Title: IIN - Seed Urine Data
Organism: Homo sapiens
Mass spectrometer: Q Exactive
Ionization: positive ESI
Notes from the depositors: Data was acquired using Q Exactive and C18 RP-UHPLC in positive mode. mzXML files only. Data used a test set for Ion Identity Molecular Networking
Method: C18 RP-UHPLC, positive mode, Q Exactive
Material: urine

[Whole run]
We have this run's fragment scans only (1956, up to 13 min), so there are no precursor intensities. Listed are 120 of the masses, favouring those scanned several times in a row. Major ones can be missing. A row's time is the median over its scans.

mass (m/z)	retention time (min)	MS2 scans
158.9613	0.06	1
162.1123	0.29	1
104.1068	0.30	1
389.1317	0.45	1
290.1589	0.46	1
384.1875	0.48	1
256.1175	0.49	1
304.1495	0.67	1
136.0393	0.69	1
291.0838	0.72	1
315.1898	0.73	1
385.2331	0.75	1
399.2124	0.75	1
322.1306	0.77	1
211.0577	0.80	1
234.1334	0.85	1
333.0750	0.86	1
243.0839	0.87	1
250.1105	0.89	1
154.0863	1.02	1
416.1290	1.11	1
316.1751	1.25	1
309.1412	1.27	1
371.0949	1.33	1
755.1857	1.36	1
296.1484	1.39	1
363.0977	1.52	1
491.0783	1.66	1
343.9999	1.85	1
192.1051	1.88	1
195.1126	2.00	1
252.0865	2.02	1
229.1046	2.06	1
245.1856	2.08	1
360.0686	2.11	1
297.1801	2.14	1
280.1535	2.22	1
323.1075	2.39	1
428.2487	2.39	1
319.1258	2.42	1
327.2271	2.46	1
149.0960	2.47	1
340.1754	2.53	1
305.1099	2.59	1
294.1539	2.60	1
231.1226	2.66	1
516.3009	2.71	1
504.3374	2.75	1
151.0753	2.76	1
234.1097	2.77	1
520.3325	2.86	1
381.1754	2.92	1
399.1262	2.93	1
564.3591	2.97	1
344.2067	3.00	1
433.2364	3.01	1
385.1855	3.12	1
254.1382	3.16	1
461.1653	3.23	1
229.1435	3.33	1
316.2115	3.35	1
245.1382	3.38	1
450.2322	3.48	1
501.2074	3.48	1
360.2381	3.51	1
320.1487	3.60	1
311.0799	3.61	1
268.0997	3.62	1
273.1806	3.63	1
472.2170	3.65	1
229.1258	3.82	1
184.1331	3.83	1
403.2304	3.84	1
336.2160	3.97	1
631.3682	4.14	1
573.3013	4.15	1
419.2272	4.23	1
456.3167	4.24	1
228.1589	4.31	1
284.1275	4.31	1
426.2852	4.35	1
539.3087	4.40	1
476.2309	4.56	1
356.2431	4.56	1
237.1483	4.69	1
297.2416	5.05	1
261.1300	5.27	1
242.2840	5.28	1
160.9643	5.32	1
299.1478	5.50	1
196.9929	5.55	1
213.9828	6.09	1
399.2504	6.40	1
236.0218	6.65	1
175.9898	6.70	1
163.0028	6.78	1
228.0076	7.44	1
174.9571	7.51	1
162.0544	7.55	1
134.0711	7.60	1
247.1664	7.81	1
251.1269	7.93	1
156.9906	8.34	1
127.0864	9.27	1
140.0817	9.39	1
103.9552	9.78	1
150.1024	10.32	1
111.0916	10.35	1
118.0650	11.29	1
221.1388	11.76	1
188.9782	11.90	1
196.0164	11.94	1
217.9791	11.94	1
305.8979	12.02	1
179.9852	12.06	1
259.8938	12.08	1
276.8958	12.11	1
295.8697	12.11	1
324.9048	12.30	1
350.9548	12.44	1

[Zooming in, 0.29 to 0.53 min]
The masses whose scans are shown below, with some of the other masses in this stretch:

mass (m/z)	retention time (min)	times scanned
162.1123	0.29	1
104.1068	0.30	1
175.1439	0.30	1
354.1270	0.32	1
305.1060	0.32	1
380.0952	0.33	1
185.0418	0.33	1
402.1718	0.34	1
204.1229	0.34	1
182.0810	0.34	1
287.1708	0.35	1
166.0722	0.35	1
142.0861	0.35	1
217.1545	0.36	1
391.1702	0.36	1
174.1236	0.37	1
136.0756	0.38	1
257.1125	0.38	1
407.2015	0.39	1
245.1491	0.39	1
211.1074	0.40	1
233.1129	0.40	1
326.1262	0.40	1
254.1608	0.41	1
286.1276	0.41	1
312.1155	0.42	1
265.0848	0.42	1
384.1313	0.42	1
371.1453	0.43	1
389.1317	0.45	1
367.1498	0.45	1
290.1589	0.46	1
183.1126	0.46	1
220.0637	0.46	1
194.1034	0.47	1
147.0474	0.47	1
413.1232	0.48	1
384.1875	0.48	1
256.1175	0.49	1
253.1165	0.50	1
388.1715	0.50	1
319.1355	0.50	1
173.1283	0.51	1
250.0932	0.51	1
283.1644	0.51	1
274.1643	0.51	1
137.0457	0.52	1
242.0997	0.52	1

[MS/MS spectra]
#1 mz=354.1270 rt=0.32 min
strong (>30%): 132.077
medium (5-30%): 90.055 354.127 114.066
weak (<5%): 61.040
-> C13H21N3NaO7+; most likely C13H21N3O7 as [M+Na]+. No structure assigned. This ion alone may not settle the call. (p = 0.86).
Fragment ions:
354.127: precursor
132.077: C4H10N3O2+
114.066: C4H8N3O+
90.055: C3H8NO2+

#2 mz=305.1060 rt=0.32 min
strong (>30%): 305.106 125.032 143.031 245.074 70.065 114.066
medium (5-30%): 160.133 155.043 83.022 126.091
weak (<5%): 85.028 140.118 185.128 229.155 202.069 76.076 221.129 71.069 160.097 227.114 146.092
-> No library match. Formula: undetermined. Low-mass fragments fit 140.118 C7H14N3+, 126.091 C7H12NO+, 114.066 C4H8N3O+, 85.028 C4H5O2+, 70.065 C4H8N+.

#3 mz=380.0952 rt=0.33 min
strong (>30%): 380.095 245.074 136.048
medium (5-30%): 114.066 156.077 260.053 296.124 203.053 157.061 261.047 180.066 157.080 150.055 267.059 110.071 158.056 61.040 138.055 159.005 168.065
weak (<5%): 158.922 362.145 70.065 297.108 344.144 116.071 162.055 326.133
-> Ion formula probably C12H23KNO10+. This ion alone may not settle the call.

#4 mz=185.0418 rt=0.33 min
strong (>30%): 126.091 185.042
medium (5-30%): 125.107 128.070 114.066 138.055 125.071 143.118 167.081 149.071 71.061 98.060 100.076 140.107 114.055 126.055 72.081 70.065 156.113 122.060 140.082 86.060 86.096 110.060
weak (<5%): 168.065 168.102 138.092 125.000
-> Ion formula probably C6H10NaO5+. This scan alone may not settle the call. Some main peaks are unassigned, so the spectrum may be mixed.

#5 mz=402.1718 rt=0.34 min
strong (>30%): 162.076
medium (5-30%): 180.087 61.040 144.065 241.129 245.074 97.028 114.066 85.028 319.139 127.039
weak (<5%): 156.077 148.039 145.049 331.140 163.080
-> C13H28N3O11+; most likely C13H24N2O11 as [M+NH4]+. No structure assigned. (p = 0.83).
Chance of each structure for C13H24N2O11 [M+NH4]+:
NC(=O)NC1OC(CO)C(OC2OC(CO)C(O)C(O)C2O)C(O)C1O: 16%
1,3-bis[3,4,5-trihydroxy-6-(hydroxymethyl)oxan-2-yl]urea, O=C(NC1OC(CO)C(O)C(O)C1O)NC1OC(CO)C(O)C(O)C1O: 7%
not listed: 77%
Fragment ions:
180.087: C6H14NO5+
162.076: C6H12NO4+
156.077: C6H10N3O2+
148.039: C8H6NO2+
145.049: C6H9O4+
144.065: C6H10NO3+
127.039: C6H7O3+
114.066: C4H8N3O+
97.028: C5H5O2+
85.028: C4H5O2+

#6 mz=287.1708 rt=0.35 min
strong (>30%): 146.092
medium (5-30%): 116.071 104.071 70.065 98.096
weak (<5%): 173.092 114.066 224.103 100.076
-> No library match. Ranked ion formulas (unconfirmed): C12H23N4O4+, score 0.36. Low-mass fragments fit 146.092 C5H12N3O2+, 116.071 C5H10NO2+, 104.071 C4H10NO2+, 98.096 C6H12N+, 70.065 C4H8N+.

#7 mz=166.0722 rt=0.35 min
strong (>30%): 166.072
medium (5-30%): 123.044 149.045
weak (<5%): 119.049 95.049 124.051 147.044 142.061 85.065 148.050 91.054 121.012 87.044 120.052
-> Ion formula probably C6H8N5O+.

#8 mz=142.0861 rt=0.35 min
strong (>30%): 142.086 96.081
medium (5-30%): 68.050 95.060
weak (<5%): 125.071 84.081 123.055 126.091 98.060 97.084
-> C7H12NO2+; most likely C7H11NO2 as [M+H]+. No structure assigned. (p = 0.71).
Fragment ions:
142.086: precursor
98.060: C5H8NO+
96.081: C6H10N+
84.081: C5H10N+
68.050: C4H6N+

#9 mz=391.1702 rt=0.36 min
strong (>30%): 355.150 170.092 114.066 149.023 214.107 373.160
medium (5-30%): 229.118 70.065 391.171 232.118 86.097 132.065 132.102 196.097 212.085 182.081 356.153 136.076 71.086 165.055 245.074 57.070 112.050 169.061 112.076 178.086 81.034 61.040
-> C16H27N2O9+; most likely C16H26N2O9 as [M+H]+. No structure assigned. (p = 0.77).
Fragment ions:
391.171: precursor
373.160: C16H25N2O8+
355.150: C16H23N2O7+
232.118: C10H18NO5+
229.118: C10H17N2O4+
214.107: C10H16NO4+
196.097: C10H14NO3+
182.081: C9H12NO3+
178.086: C10H12NO2+
169.061: C7H9N2O3+
165.055: C9H9O3+
149.023: C8H5O3+
136.076: C8H10NO+
132.102: C6H14NO2+
132.065: C5H10NO3+
112.076: C6H10NO+
86.097: C5H12N+
81.034: C5H5O+
71.086: C5H11+
70.065: C4H8N+
57.070: C4H9+

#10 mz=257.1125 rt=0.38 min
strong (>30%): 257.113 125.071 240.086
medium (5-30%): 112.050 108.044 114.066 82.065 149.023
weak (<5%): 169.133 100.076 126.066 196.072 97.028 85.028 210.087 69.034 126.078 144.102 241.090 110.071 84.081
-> C11H17N2O5+; most likely C11H16N2O5 as [M+H]+. No structure assigned. (p = 0.81).
Chance of each structure for C11H16N2O5 [M+H]+:
1-(beta-Ribofuranosyl)-1,4-dihydronicotinamide, NC(=O)C1=CN(C2OC(CO)C(O)C2O)C=CC1: 45%
not listed: 55%
Fragment ions:
257.113: precursor
240.086: C11H14NO5+
169.133: C9H17N2O+
149.023: C8H5O3+
144.102: C7H14NO2+
125.071: C6H9N2O+
108.044: C6H6NO+
100.076: C5H10NO+
97.028: C5H5O2+
85.028: C4H5O2+
82.065: C5H8N+
69.034: C4H5O+

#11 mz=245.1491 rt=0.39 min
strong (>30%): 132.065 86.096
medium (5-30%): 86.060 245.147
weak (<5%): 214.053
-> Likely CC(C)CC(N)C(=O)N1CC(O)CC1C(=O)O or a close isomer (C11H20N2O4, [M+H]+). (p = 0.70).
Fragment ions:
245.147: precursor
132.065: C5H10NO3+
86.096: C5H12N+
86.060: C4H8NO+

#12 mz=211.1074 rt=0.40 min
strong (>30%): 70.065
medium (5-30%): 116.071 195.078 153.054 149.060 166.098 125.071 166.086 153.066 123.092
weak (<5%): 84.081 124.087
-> C10H15N2O3+; most likely C10H14N2O3 as [M+H]+. No structure assigned. (p = 0.74). Likely class: Carboxylic acids and derivatives.
Fragment ions:
166.086: C9H12NO2+
153.066: C7H9N2O2+
153.054: C8H9O3+
149.060: C9H9O2+
125.071: C6H9N2O+
123.092: C7H11N2+
116.071: C5H10NO2+
70.065: C4H8N+

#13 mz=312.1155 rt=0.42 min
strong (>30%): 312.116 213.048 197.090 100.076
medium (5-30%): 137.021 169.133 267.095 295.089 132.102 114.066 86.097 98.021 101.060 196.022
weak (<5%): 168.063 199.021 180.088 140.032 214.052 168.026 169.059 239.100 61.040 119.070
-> C11H19N3NaO6+; most likely C11H19N3O6 as [M+Na]+. No structure assigned. This scan alone may not settle the call. (p = 0.83).
Fragment ions:
312.116: precursor
295.089: C11H16N2NaO6+
267.095: C10H16N2NaO5+
239.100: C9H16N2NaO4+
213.048: C6H10N2NaO5+
199.021: C6H8NaO6+
197.090: C7H14N2NaO3+
196.022: C6H7NNaO5+
169.133: C9H17N2O+
169.059: C5H10N2NaO3+
168.063: C6H11NNaO3+
168.026: C5H7NNaO4+
140.032: C4H7NNaO3+
137.021: C5H6NaO3+
132.102: C6H14NO2+
114.066: C4H8N3O+
101.060: C5H9O2+
100.076: C5H10NO+
98.021: C2H5NNaO2+
86.097: C5H12N+

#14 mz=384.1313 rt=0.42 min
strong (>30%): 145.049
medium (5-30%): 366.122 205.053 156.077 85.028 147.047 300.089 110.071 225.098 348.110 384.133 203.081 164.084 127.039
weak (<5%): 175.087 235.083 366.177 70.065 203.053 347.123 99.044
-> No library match. Ranked ion formulas (unconfirmed): C17H23ClN3O5+, score 0.11. Mass differences fit H2O to 366.122. Low-mass fragments fit 156.077 C6H10N3O2+, 145.049 C6H9O4+, 127.039 C6H7O3+, 110.071 C5H8N3+, 85.028 C4H5O2+.

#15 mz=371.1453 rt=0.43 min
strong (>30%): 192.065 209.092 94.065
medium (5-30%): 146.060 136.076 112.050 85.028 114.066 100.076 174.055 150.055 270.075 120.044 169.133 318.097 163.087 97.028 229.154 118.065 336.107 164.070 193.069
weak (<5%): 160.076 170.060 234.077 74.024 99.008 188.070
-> [M+H]+ of C16H22N2O8; best candidate, uncertain: NC(CC(=O)c1ccccc1NC1OC(CO)C(O)C(O)C1O)C(=O)O. (p = 0.62). Likely class: Organooxygen compounds.
Chance of each structure for C16H22N2O8 [M+H]+:
NC(CC(=O)c1ccccc1NC1OC(CO)C(O)C(O)C1O)C(=O)O: 62%
not listed: 38%
Fragment ions:
336.107: C16H18NO7+
318.097: C16H16NO6+
270.075: C15H12NO4+
234.077: C12H12NO4+
209.092: C10H13N2O3+
192.065: C10H10NO3+
174.055: C10H8NO2+
170.060: C11H8NO+
169.133: C9H17N2O+
164.070: C9H10NO2+
163.087: C9H11N2O+
160.076: C10H10NO+
150.055: C8H8NO2+
146.060: C9H8NO+
136.076: C8H10NO+
120.044: C7H6NO+
118.065: C8H8N+
100.076: C5H10NO+
99.008: C4H3O3+
97.028: C5H5O2+
94.065: C6H8N+
85.028: C4H5O2+
74.024: C2H4NO2+

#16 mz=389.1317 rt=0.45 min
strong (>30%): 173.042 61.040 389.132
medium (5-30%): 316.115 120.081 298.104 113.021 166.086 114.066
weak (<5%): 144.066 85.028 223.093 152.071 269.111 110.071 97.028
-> Ion formula probably C17H22N2NaO7+. (p = 0.67).
Chance of each structure for C17H22N2O7 [M+Na]+:
O=C(O)C1Cc2c([nH]c3ccccc23)C(C(O)C(O)C(O)C(O)CO)N1: 49%
Tryptophan 2-C-mannoside, NC(Cc1c(C2OC(CO)C(O)C(O)C2O)[nH]c2ccccc12)C(=O)O: 4%
not listed: 47%
Fragment ions:
389.132: precursor
316.115: C15H19NNaO5+
298.104: C15H17NNaO4+
173.042: C5H10NaO5+
166.086: C9H12NO2+
144.066: C6H10NO3+
120.081: C8H10N+
113.021: C3H6NaO3+
85.028: C4H5O2+

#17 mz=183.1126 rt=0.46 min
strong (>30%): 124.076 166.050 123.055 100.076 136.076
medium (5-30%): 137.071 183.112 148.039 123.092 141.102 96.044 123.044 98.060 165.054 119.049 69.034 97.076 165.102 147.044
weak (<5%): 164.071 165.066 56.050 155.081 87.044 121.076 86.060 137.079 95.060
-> C9H15N2O2+; most likely C9H14N2O2 as [M+H]+. No structure assigned. (p = 0.75).
Fragment ions:
183.112: precursor
165.102: C9H13N2O+
155.081: C7H11N2O2+
141.102: C7H13N2O+
137.071: C7H9N2O+
136.076: C8H10NO+
124.076: C7H10NO+
123.092: C7H11N2+
123.055: C6H7N2O+
123.044: C7H7O2+
119.049: C8H7O+
100.076: C5H10NO+
98.060: C5H8NO+
97.076: C5H9N2+
96.044: C5H6NO+
69.034: C4H5O+
56.050: C3H6N+

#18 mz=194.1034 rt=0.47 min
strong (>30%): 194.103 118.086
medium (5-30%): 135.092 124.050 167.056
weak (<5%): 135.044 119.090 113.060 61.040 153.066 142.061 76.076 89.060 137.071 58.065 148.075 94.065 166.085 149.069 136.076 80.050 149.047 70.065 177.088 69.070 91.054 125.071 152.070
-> C8H12N5O+; most likely C8H11N5O as [M+H]+. No structure assigned.

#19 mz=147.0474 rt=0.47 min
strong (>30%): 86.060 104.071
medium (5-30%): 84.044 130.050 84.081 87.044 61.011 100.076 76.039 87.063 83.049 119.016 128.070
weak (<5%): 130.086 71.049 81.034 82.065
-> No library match. Formula: undetermined. Low-mass fragments fit 87.044 C4H7O2+, 86.060 C4H8NO+, 84.044 C4H6NO+, 83.049 C5H7O+.

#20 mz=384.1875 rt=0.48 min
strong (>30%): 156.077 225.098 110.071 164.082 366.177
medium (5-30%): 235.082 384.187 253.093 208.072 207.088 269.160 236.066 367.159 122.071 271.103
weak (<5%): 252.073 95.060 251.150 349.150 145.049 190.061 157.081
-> [M+H]+ of C16H25N5O6; a weak lead is CC(C)CC(NC(=O)C(Cc1cnc[nH]1)NC(=O)C(N)CC(=O)O)C(=O)O or something close to it. (p = 0.51).
Fragment ions:
384.187: precursor
366.177: C16H24N5O5+
271.103: C10H15N4O5+
269.160: C12H21N4O3+
253.093: C10H13N4O4+
252.073: C9H10N5O4+
236.066: C10H10N3O4+
235.082: C10H11N4O3+
225.098: C9H13N4O3+
208.072: C9H10N3O3+
207.088: C9H11N4O2+
164.082: C8H10N3O+
156.077: C6H10N3O2+
122.071: C6H8N3+
110.071: C5H8N3+

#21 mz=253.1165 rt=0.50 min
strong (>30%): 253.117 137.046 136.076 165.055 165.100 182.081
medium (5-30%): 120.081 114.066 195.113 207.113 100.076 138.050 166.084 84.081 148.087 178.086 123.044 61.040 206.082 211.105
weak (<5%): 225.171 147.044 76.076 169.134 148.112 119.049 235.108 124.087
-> C10H18N2NaO4+; most likely C10H18N2O4 as [M+Na]+. No structure assigned. This scan alone may not settle the call. (p = 0.79).
Chance of each structure for C10H18N2O4 [M+Na]+:
N,N'-Diacetyl-lysine, CC(=O)NCCCCC(NC(C)=O)C(=O)O: 42%
not listed: 58%
Fragment ions:
253.117: precursor
211.105: C8H16N2NaO3+
195.113: C10H15N2O2+
182.081: C9H12NO3+
178.086: C10H12NO2+
169.134: C9H17N2O+
166.084: C7H13NNaO2+
165.100: C7H14N2NaO+
165.055: C9H9O3+
147.044: C9H7O2+
136.076: C8H10NO+
123.044: C7H7O2+
120.081: C8H10N+
119.049: C8H7O+
100.076: C5H10NO+
84.081: C5H10N+
76.076: C3H10NO+

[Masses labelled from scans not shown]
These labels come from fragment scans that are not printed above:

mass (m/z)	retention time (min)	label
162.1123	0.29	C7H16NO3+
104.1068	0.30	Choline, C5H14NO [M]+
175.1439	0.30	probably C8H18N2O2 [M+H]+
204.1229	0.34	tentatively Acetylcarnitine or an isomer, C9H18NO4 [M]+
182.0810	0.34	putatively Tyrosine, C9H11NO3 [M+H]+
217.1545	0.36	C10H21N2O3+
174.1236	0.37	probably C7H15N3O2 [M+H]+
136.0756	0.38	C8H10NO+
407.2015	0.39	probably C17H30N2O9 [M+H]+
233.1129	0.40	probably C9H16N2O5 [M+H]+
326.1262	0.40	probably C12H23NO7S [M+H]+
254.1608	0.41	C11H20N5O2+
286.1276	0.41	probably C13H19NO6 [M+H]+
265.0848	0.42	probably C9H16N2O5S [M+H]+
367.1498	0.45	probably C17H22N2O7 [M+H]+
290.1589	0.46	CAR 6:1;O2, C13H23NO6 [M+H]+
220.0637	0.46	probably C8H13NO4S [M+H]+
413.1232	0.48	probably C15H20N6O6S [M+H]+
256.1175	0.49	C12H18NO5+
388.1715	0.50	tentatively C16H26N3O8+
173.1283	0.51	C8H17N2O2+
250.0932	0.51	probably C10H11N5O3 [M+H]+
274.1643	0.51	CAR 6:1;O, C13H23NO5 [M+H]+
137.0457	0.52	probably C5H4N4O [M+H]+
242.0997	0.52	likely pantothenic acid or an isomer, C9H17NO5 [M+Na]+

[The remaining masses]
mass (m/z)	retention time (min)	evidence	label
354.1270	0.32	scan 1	probably C13H21N3O7 [M+Na]+
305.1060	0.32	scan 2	unknown
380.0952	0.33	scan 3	tentatively C12H23KNO10+
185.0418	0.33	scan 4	tentatively C6H10NaO5+ (the spectrum may be mixed)
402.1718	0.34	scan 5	probably C13H24N2O11 [M+NH4]+
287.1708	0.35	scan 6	unknown
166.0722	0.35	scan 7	tentatively C6H8N5O+
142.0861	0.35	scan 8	probably C7H11NO2 [M+H]+
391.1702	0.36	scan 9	probably C16H26N2O9 [M+H]+
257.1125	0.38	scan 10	probably C11H16N2O5 [M+H]+
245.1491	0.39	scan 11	likely CC(C)CC(N)C(=O)N1CC(O)CC1C(=O)O or an isomer, C11H20N2O4 [M+H]+
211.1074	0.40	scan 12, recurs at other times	probably C10H14N2O3 [M+H]+ (perhaps background, or a peak's tail)
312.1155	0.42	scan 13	probably C11H19N3O6 [M+Na]+
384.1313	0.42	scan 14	unknown
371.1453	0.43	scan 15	tentatively NC(CC(=O)c1ccccc1NC1OC(CO)C(O)C(O)C1O)C(=O)O, C16H22N2O8 [M+H]+
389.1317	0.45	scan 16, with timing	probably [M+Na]+ of the molecule that gives 367.1498 (C17H22N2O7)
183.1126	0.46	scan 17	probably C9H14N2O2 [M+H]+
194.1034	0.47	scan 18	probably C8H11N5O [M+H]+
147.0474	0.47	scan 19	unknown
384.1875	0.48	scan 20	tentatively CC(C)CC(NC(=O)C(Cc1cnc[nH]1)NC(=O)C(N)CC(=O)O)C(=O)O or an isomer, C16H25N5O6 [M+H]+
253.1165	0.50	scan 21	probably C10H18N2O4 [M+Na]+
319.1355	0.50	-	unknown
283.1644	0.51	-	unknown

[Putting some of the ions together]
- At 0.45 min, 2 masses probably come from one molecule, C17H22N2O7: 367.1498 [M+H]+ and 389.1317 [M+Na]+.